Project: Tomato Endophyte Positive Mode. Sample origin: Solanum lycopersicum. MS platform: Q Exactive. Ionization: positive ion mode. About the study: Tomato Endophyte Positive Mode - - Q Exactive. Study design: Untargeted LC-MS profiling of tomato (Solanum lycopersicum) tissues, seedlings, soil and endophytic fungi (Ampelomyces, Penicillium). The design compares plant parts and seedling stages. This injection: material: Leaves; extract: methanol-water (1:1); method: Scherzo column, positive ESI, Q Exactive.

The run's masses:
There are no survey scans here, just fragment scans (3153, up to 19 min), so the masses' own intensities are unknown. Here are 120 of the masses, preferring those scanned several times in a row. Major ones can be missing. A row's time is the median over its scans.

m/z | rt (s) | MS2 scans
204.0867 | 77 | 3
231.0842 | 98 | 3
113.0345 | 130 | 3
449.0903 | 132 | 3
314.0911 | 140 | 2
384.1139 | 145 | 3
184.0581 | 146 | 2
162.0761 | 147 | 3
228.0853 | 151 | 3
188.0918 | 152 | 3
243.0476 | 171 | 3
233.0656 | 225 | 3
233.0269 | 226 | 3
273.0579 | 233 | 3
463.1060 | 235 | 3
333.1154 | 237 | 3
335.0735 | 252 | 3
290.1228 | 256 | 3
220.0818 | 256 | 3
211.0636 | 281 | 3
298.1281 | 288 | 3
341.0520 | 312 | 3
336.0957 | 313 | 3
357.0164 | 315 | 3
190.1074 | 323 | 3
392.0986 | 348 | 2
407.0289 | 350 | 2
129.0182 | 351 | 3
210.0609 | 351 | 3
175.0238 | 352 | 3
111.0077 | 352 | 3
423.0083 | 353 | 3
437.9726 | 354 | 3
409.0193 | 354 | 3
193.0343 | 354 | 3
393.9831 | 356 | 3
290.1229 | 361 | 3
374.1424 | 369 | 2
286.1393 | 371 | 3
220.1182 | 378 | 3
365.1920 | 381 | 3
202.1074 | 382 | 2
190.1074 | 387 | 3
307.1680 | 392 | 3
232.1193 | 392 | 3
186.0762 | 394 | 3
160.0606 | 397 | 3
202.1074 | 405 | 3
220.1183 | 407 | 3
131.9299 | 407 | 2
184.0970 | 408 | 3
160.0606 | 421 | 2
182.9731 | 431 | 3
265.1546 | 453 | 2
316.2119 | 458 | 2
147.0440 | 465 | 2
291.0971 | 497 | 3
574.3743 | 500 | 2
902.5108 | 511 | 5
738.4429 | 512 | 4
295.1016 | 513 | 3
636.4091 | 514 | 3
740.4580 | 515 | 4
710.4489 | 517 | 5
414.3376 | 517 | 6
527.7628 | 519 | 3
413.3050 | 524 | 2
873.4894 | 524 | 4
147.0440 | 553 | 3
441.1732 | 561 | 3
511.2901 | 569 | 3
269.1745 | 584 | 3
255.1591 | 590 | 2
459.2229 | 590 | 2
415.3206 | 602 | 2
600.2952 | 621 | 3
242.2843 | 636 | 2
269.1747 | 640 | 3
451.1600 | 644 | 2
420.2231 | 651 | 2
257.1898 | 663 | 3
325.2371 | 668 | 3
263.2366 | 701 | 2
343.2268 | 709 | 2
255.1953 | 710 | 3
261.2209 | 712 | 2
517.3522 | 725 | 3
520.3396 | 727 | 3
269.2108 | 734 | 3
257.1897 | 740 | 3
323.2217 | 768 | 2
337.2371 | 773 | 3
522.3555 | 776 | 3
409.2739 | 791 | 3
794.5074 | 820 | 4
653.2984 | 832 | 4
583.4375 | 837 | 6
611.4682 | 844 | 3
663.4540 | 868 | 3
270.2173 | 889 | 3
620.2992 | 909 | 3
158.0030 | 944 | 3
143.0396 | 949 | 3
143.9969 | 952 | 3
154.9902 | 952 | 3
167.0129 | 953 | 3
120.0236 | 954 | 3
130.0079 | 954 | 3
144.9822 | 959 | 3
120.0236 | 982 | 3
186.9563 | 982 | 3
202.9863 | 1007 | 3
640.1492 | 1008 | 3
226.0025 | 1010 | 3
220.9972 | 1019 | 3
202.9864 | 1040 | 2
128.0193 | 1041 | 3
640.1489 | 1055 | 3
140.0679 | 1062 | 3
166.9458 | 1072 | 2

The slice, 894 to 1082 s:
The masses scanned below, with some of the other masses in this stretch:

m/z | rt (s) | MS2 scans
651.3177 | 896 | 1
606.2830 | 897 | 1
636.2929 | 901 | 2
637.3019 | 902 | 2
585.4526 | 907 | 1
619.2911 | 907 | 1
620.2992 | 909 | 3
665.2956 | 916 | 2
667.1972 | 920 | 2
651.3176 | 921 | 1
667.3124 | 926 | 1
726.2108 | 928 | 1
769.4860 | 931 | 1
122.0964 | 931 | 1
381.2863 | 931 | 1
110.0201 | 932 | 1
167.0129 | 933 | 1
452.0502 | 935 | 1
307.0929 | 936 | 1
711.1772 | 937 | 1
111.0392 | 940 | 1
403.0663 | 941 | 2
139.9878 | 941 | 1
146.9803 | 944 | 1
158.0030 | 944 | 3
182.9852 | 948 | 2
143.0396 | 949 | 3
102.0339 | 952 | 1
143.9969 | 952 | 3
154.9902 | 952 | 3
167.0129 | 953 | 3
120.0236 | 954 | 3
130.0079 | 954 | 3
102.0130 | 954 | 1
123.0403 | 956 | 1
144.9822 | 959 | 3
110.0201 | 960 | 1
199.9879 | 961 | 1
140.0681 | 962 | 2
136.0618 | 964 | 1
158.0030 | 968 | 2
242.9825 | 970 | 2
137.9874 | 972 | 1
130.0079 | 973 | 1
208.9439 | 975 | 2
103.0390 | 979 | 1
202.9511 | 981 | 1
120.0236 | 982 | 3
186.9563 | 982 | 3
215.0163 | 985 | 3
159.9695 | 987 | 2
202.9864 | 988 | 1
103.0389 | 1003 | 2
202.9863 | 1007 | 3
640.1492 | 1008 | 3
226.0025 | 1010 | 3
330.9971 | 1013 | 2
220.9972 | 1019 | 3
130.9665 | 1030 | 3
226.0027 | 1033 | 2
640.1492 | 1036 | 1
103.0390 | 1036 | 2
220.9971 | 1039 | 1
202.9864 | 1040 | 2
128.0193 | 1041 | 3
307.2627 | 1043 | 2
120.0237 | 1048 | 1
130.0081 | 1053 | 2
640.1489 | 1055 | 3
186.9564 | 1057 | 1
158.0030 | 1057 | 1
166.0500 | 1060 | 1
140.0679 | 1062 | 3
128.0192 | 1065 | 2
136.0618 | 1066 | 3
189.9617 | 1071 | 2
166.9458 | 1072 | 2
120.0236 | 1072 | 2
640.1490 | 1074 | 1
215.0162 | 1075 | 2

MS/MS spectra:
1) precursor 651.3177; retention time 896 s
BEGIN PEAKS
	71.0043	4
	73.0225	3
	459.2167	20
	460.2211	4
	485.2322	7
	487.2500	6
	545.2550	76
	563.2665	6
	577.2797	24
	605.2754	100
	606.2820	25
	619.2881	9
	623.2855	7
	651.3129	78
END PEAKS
Formula candidates: C37H47O10+ 0.34. Losses from the precursor: C2H6O to 605.2754.

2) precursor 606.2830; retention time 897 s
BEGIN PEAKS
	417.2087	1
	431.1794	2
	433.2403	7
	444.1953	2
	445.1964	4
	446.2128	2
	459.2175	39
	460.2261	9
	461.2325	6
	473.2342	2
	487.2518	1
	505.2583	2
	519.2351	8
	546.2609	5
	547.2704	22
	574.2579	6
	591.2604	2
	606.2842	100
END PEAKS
Losses from the precursor: CH4O to 574.2579, C2H4O2 to 546.2609, C6H10O4 to 460.2261.

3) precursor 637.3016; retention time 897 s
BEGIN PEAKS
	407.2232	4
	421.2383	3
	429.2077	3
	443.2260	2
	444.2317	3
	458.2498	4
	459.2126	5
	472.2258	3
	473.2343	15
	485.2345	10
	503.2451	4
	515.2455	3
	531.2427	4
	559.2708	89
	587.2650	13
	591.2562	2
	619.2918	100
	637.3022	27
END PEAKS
Ion C37H41N4O6+, likely [M+H]+ of C37H40N4O6; structure open. Estimated probability 0.96. Class: Tetrapyrroles and derivatives.
Assigned peaks:
m/z 637.3022 precursor
m/z 619.2918 C37H39N4O5+
m/z 587.2650 C36H35N4O4+
m/z 559.2708 C35H35N4O3+

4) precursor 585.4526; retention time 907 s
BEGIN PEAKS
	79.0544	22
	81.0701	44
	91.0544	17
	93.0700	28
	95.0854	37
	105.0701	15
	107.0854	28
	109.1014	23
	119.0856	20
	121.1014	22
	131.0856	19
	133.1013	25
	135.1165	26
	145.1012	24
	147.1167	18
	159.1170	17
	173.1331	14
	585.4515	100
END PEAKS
Ion formula C37H61O5+; adduct and structure open. Estimated probability 0.96.
Assigned peaks:
m/z 585.4515 precursor
m/z 173.1331 C13H17+
m/z 159.1170 C12H15+
m/z 147.1167 C11H15+
m/z 145.1012 C11H13+
m/z 135.1165 C10H15+
m/z 133.1013 C10H13+
m/z 131.0856 C10H11+
m/z 121.1014 C9H13+
m/z 119.0856 C9H11+
m/z 109.1014 C8H13+
m/z 107.0854 C8H11+
m/z 105.0701 C8H9+
m/z 95.0854 C7H11+
m/z 93.0700 C7H9+
m/z 91.0544 C7H7+
m/z 81.0701 C6H9+
m/z 79.0544 C6H7+

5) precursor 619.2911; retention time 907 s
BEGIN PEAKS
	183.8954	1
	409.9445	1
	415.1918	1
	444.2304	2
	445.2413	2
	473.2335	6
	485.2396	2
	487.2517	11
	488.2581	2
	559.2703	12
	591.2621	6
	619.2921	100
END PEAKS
Ion formula C37H39N4O5+; adduct and structure open. This ion alone may not settle the call. Estimated probability 0.92.
Assigned peaks:
m/z 619.2921 precursor
m/z 591.2621 C35H35N4O5+
m/z 559.2703 C35H35N4O3+
m/z 488.2581 C34H34NO2+
m/z 473.2335 C31H29N4O+
m/z 445.2413 C32H31NO+•

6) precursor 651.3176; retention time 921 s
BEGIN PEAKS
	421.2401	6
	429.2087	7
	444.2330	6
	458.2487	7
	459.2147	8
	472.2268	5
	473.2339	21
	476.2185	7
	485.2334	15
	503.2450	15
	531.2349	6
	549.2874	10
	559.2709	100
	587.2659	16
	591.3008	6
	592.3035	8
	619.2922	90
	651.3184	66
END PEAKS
Ion C38H43N4O6+, likely [M+H]+ of C38H42N4O6; structure open. Estimated probability 0.96. Class: Tetrapyrroles and derivatives.
Assigned peaks:
m/z 651.3184 precursor
m/z 619.2922 C37H39N4O5+
m/z 587.2659 C36H35N4O4+
m/z 559.2709 C35H35N4O3+
m/z 549.2874 C34H37N4O3+
m/z 476.2185 C27H30N3O5+
m/z 472.2268 C33H30NO2+
m/z 458.2487 C33H32NO+
m/z 444.2330 C32H30NO+
m/z 429.2087 C29H25N4+
m/z 421.2401 C28H29N4+

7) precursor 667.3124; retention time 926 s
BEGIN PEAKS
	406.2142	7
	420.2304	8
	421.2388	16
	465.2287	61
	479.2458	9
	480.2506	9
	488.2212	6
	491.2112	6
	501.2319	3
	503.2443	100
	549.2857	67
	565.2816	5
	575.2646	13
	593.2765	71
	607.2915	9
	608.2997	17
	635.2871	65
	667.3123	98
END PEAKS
Ion C38H43N4O7+, likely [M+H]+ of C38H42N4O7; structure open. Estimated probability 0.94. Class: Tetrapyrroles and derivatives.
Ranked candidates for C38H42N4O7 [M+H]+:
COC(=O)CCC1=C(C)c2cc3[nH]c(cc4nc(cc5[nH]c(cc1n2)c(C)c5CCC(=O)OC)C(CCC(=O)OC)=C4C)c(C)c3C(C)=O (0.27)
C=Cc1c2[nH]c(c1C)C=C1N=C(C(=C(O)C(=O)OC)C3=NC(=CC4=NC(=C2)C(C)=C4CC)C(C)=C3C(=O)OC)C(CCC(=O)OCC)C1C (0.13)
CCC1=C(C)C2=NC1=CC1=C(C)C3=C(O)C(C)(C(=O)OC)C(=C4NC(=CC5=NC(=C2)C(CC(=O)OC)=C5C)C(C)C4CCC(=O)OC)C3=N1 (0.07)
C=Cc1c(C)c2cc3nc(c4c5nc(cc6[nH]c(cc1[nH]2)c(C)c6CC)C(C)=C5C(=O)OC4(O)C(=O)OCC)C(CCC(=O)OCC)C3C (0.04)
COC(=O)CCC1=C(C)C2=NC1=Cc1[nH]c(c(=C(C)O)c1C)=CC1=NC(=CC3=NC(=C2)C(C)=C3CCC(=O)OC)C(CCC(=O)OC)=C1C (0.04)
something else (0.45)
Assigned peaks:
m/z 667.3123 precursor
m/z 635.2871 C37H39N4O6+
m/z 607.2915 C36H39N4O5+
m/z 593.2765 C35H37N4O5+
m/z 575.2646 C35H35N4O4+
m/z 565.2816 C34H37N4O4+
m/z 491.2112 C35H27N2O+
m/z 488.2212 C33H30NO3+
m/z 480.2506 C27H34N3O5+

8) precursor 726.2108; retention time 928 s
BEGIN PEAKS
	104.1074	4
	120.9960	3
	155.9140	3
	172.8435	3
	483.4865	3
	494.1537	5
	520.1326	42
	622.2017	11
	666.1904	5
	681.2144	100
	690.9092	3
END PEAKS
Formula candidates: C25H44NO21S+ 0.79. Top candidate: [M+H]+ of C25H43NO21S. Assuming C25H44NO21S+: fragment formulas: 666.1904 C23H40NO19S+, 622.2017 C22H40NO17S+, 520.1326 C17H30NO15S+, 494.1537 C16H32NO14S+.

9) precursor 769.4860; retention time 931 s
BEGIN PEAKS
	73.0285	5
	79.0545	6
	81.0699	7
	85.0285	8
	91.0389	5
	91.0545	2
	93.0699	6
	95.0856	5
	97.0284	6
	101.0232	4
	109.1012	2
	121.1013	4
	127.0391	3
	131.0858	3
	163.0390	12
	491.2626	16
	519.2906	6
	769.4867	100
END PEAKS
Low-mass fragments fit 131.0858 C10H11+, 127.0391 C6H7O3+, 121.1013 C9H13+, 109.1012 C8H13+, 101.0232 C4H5O3+, 97.0284 C5H5O2+, 95.0856 C7H11+, 93.0699 C7H9+, 91.0545 C7H7+, 91.0389 C3H7O3+, 85.0285 C4H5O2+, 81.0699 C6H9+, 79.0545 C6H7+, 73.0285 C3H5O2+. Often a marker: 91.0545 (benzyl or tropylium); isomers are possible.

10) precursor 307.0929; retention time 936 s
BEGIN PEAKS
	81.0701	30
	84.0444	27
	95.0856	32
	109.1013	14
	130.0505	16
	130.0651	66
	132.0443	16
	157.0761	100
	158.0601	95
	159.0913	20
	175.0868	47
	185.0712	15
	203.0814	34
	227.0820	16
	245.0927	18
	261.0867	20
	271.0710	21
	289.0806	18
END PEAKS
Ion C14H15N2O6+, likely [M+H]+ of C14H14N2O6; structure open. Estimated probability 0.93.
Assigned peaks:
m/z 271.0710 C14H11N2O4+
m/z 261.0867 C13H13N2O4+
m/z 245.0927 C13H13N2O3+
m/z 227.0820 C13H11N2O2+
m/z 203.0814 C11H11N2O2+
m/z 185.0712 C11H9N2O+
m/z 175.0868 C10H11N2O+
m/z 159.0913 C10H11N2+
m/z 158.0601 C10H8NO+
m/z 157.0761 C10H9N2+
m/z 132.0443 C8H6NO+
m/z 130.0651 C9H8N+
m/z 130.0505 C5H8NO3+
m/z 95.0856 C7H11+
m/z 84.0444 C4H6NO+
m/z 81.0701 C6H9+

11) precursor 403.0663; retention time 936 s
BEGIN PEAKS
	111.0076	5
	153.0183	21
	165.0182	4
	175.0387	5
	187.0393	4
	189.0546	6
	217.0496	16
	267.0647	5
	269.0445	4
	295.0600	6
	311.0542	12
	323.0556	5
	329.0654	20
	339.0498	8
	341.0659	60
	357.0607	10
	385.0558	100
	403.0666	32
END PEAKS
Ion formula C19H15O10+; adduct and structure open. Estimated probability 0.98.
Assigned peaks:
m/z 403.0666 precursor
m/z 385.0558 C19H13O9+
m/z 357.0607 C18H13O8+
m/z 341.0659 C18H13O7+
m/z 339.0498 C18H11O7+
m/z 329.0654 C17H13O7+
m/z 323.0556 C18H11O6+
m/z 311.0542 C17H11O6+
m/z 295.0600 C17H11O5+
m/z 269.0445 C15H9O5+
m/z 267.0647 C16H11O4+
m/z 217.0496 C12H9O4+
m/z 189.0546 C11H9O3+
m/z 187.0393 C11H7O3+
m/z 175.0387 C10H7O3+
m/z 165.0182 C8H5O4+
m/z 153.0183 C7H5O4+
m/z 111.0076 C5H3O3+

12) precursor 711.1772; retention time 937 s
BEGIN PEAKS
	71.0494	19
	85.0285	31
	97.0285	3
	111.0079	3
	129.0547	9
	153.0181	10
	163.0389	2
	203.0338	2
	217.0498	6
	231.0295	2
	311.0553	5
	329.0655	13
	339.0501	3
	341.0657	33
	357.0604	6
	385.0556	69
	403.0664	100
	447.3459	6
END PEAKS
Ion C31H35O19+, likely [M+H]+ of C31H34O19; structure open. Estimated probability 0.84.
Assigned peaks:
m/z 403.0664 C19H15O10+
m/z 385.0556 C19H13O9+
m/z 357.0604 C18H13O8+
m/z 341.0657 C18H13O7+
m/z 329.0655 C17H13O7+
m/z 311.0553 C17H11O6+
m/z 217.0498 C12H9O4+
m/z 153.0181 C7H5O4+
m/z 129.0547 C6H9O3+
m/z 85.0285 C4H5O2+
m/z 71.0494 C4H7O+

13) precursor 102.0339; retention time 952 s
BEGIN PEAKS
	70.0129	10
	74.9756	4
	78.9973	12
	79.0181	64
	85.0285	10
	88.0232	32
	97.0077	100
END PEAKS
No confident match or formula.

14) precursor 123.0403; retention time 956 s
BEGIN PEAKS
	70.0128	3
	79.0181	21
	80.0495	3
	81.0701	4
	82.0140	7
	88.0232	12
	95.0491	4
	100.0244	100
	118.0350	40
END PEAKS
Reads as magnesium adduct ion (MgC4H7N2O+). Estimated probability 0.92.

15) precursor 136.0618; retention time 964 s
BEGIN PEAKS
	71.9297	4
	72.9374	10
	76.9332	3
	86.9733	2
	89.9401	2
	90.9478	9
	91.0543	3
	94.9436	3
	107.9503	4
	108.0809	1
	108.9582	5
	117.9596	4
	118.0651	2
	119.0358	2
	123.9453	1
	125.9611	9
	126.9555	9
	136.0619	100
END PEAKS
Best ion formula, uncertain: C5H6N5+.

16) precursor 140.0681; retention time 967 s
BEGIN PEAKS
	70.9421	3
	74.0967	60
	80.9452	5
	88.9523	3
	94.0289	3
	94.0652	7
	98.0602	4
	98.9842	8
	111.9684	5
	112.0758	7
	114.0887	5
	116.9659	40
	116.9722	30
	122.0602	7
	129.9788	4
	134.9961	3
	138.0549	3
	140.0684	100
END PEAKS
Likely inorganic or metal-containing ion. A better scan would help confirm this. Estimated probability 0.78.

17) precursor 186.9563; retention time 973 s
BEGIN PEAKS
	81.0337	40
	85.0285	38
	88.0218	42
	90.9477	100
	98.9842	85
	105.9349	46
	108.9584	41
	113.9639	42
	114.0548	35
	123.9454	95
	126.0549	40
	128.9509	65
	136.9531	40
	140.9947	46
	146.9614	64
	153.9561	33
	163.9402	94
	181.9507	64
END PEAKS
Likely inorganic or metal-containing ion. Estimated probability 0.80.

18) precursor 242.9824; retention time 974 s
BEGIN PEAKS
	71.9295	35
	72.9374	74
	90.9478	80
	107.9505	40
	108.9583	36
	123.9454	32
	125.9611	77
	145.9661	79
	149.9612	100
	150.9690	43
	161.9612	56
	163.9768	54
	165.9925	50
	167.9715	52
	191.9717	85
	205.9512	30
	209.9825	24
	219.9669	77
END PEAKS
Likely inorganic or metal-containing ion. Estimated probability 0.80.

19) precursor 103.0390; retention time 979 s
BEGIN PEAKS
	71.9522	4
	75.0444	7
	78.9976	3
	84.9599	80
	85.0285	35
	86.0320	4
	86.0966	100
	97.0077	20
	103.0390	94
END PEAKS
Losses from the precursor: H2O to 85.0285. Low-mass fragments fit 85.0285 C4H5O2+, 75.0444 C3H7O2+.

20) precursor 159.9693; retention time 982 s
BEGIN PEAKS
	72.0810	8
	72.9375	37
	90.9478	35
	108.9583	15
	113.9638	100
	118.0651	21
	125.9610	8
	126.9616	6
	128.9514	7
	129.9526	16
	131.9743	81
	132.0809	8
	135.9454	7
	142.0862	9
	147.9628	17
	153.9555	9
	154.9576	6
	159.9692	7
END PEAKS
Likely inorganic or metal-containing ion. Estimated probability 0.80.

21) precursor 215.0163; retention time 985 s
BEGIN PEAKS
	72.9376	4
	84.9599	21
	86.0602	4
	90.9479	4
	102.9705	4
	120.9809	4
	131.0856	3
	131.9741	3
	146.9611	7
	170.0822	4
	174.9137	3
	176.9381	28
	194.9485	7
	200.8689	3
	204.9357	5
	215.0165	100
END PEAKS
Likely inorganic or metal-containing ion. Estimated probability 0.80.

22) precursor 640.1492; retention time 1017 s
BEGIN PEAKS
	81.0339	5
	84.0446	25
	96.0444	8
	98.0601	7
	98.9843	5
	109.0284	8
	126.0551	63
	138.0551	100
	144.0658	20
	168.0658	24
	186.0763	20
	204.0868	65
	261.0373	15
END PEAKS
Ion formula C20H35NO20P+; adduct and structure open. Estimated probability 0.98. Class: Organooxygen compounds.
Assigned peaks:
m/z 261.0373 C6H14O9P+
m/z 204.0868 C8H14NO5+
m/z 186.0763 C8H12NO4+
m/z 168.0658 C8H10NO3+
m/z 144.0658 C6H10NO3+
m/z 138.0551 C7H8NO2+
m/z 126.0551 C6H8NO2+
m/z 109.0284 C6H5O2+
m/z 98.9843 H4O4P+
m/z 98.0601 C5H8NO+
m/z 96.0444 C5H6NO+
m/z 84.0446 C4H6NO+
m/z 81.0339 C5H5O+

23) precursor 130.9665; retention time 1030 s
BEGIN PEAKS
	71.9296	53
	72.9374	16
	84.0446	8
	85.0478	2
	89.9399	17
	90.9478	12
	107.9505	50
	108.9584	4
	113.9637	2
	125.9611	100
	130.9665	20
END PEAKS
Likely inorganic or metal-containing ion. Estimated probability 0.80.

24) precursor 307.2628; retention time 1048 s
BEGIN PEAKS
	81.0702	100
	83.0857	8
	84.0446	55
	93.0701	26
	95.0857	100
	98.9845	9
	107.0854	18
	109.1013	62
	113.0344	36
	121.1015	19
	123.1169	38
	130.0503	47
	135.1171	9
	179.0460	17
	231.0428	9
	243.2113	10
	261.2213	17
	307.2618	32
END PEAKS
A weak lead: FA 18:3 ethyl ester, C20H34O2, [M+H]+. Estimated probability 0.57.
Assigned peaks:
m/z 307.2618 precursor
m/z 261.2213 C18H29O+
m/z 243.2113 C18H27+
m/z 135.1171 C10H15+
m/z 123.1169 C9H15+
m/z 121.1015 C9H13+
m/z 109.1013 C8H13+
m/z 107.0854 C8H11+
m/z 95.0857 C7H11+
m/z 93.0701 C7H9+
m/z 83.0857 C6H11+
m/z 81.0702 C6H9+

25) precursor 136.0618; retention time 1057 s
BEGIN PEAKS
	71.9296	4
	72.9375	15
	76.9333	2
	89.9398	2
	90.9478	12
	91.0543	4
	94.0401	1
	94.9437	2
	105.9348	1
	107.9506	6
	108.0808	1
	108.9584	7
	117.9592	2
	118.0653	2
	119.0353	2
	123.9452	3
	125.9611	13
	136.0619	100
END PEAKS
Best ion formula, uncertain: C5H6N5+.

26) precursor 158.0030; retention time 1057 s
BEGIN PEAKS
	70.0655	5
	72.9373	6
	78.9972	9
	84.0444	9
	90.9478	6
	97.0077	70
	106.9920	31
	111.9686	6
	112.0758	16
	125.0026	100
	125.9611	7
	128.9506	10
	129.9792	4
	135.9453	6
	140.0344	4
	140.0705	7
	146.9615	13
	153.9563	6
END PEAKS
Not annotated.

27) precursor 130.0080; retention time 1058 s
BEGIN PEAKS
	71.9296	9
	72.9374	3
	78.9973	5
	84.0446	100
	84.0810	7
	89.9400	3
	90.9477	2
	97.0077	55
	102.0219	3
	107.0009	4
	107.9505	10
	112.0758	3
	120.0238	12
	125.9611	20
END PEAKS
Reads as aluminium adduct ion (AlC3H5NO3+). Estimated probability 0.52.

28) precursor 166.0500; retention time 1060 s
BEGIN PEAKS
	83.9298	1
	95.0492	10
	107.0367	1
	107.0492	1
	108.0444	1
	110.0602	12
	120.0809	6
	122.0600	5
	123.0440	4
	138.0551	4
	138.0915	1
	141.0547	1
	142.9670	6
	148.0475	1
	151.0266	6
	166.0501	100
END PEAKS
Ion C8H8NO3+, likely [M+H]+ of C8H7NO3; structure open. Estimated probability 0.87.
Ranked candidates for C8H7NO3 [M+H]+:
Coixol, COc1ccc2nc(O)oc2c1 (0.23)
5-methoxy-3H-1,3-benzoxazol-2-one, COc1ccc2oc(=O)[nH]c2c1 (0.11)
something else (0.66)
Assigned peaks:
m/z 166.0501 precursor
m/z 151.0266 C7H5NO3+•
m/z 138.0551 C7H8NO2+
m/z 123.0440 C7H7O2+
m/z 122.0600 C7H8NO+
m/z 110.0602 C6H8NO+
m/z 108.0444 C6H6NO+
m/z 107.0492 C7H7O+
m/z 95.0492 C6H7O+

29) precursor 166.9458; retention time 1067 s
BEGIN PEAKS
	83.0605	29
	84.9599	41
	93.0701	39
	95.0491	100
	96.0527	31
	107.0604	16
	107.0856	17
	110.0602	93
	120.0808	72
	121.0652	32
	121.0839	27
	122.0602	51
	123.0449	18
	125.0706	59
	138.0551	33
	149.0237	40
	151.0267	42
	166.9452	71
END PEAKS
Not annotated.

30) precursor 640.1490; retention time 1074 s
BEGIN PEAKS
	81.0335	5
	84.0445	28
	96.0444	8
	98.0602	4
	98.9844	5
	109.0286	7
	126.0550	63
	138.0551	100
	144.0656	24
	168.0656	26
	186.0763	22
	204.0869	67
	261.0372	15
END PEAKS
Ion formula C20H35NO20P+; adduct and structure open. Estimated probability 0.98. Class: Organooxygen compounds.
Assigned peaks:
m/z 261.0372 C6H14O9P+
m/z 204.0869 C8H14NO5+
m/z 186.0763 C8H12NO4+
m/z 168.0656 C8H10NO3+
m/z 144.0656 C6H10NO3+
m/z 138.0551 C7H8NO2+
m/z 126.0550 C6H8NO2+
m/z 109.0286 C6H5O2+
m/z 98.9844 H4O4P+
m/z 98.0602 C5H8NO+
m/z 96.0444 C5H6NO+
m/z 84.0445 C4H6NO+
m/z 81.0335 C5H5O+

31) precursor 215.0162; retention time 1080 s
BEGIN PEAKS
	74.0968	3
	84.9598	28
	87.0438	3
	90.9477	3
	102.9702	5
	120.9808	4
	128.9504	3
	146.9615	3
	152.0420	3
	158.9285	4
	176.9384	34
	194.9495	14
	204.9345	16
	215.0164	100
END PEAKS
Likely inorganic or metal-containing ion. Estimated probability 0.80.

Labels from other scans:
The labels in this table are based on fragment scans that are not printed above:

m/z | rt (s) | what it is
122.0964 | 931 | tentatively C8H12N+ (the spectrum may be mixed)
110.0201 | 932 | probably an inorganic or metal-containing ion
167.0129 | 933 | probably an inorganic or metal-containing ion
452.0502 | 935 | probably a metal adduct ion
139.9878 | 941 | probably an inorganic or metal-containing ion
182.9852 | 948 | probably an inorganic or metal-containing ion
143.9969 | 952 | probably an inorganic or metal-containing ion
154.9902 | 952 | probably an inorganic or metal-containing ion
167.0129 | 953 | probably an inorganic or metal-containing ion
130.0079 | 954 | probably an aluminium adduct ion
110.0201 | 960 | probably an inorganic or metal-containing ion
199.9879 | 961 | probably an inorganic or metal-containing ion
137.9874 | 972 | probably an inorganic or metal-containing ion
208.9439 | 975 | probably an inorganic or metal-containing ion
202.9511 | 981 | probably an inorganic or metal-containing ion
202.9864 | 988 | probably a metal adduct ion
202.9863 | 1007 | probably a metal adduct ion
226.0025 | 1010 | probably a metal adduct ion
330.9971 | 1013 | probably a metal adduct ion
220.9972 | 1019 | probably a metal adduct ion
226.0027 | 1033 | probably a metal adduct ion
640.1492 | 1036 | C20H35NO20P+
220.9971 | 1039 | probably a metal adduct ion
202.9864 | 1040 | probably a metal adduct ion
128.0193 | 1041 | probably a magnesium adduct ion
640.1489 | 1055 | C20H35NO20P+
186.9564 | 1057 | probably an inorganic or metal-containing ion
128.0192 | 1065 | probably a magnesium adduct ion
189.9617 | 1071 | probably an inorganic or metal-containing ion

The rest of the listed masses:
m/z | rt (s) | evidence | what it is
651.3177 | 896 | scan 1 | no label
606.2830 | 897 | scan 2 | no label
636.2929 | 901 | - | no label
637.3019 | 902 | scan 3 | probably C37H40N4O6 [M+H]+
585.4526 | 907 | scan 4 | C37H61O5+
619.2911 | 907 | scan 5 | probably C37H39N4O5+
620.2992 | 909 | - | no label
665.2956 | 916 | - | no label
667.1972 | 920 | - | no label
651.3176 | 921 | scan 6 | probably C38H42N4O6 [M+H]+
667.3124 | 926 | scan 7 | probably C38H42N4O7 [M+H]+
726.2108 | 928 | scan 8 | no label
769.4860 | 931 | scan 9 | no label
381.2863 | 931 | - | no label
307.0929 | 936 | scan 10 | probably C14H14N2O6 [M+H]+
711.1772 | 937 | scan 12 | probably C31H34O19 [M+H]+
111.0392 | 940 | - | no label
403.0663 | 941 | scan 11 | C19H15O10+
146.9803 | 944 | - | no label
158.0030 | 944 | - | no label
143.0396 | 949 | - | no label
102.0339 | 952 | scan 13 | no label
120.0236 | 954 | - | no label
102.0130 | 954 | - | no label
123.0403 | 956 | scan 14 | probably a magnesium adduct ion
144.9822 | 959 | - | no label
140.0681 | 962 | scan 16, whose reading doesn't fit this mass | no label
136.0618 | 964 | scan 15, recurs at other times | tentatively C5H6N5+ (perhaps background, or a peak's tail)
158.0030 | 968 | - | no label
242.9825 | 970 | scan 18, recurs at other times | probably an inorganic or metal-containing ion (perhaps background, or a peak's tail)
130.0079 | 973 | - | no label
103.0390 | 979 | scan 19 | no label
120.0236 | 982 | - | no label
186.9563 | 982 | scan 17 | probably an inorganic or metal-containing ion
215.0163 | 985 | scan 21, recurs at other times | probably an inorganic or metal-containing ion (perhaps background, or a peak's tail)
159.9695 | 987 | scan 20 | probably an inorganic or metal-containing ion
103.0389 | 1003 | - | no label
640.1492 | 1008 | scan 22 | C20H35NO20P+
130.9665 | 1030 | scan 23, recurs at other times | probably an inorganic or metal-containing ion (perhaps background, or a peak's tail)
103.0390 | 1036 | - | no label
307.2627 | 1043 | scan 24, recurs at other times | tentatively FA 18:3 ethyl ester, C20H34O2 [M+H]+ (perhaps background, or a peak's tail)
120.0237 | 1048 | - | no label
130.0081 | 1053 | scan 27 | probably an aluminium adduct ion
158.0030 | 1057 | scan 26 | no label
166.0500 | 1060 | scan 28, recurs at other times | probably C8H7NO3 [M+H]+ (perhaps background, or a peak's tail)
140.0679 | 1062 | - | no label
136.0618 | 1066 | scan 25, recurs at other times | tentatively C5H6N5+ (perhaps background, or a peak's tail)
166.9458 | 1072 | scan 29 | no label
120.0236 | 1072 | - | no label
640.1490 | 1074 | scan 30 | C20H35NO20P+
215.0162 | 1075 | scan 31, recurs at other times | probably an inorganic or metal-containing ion (perhaps background, or a peak's tail)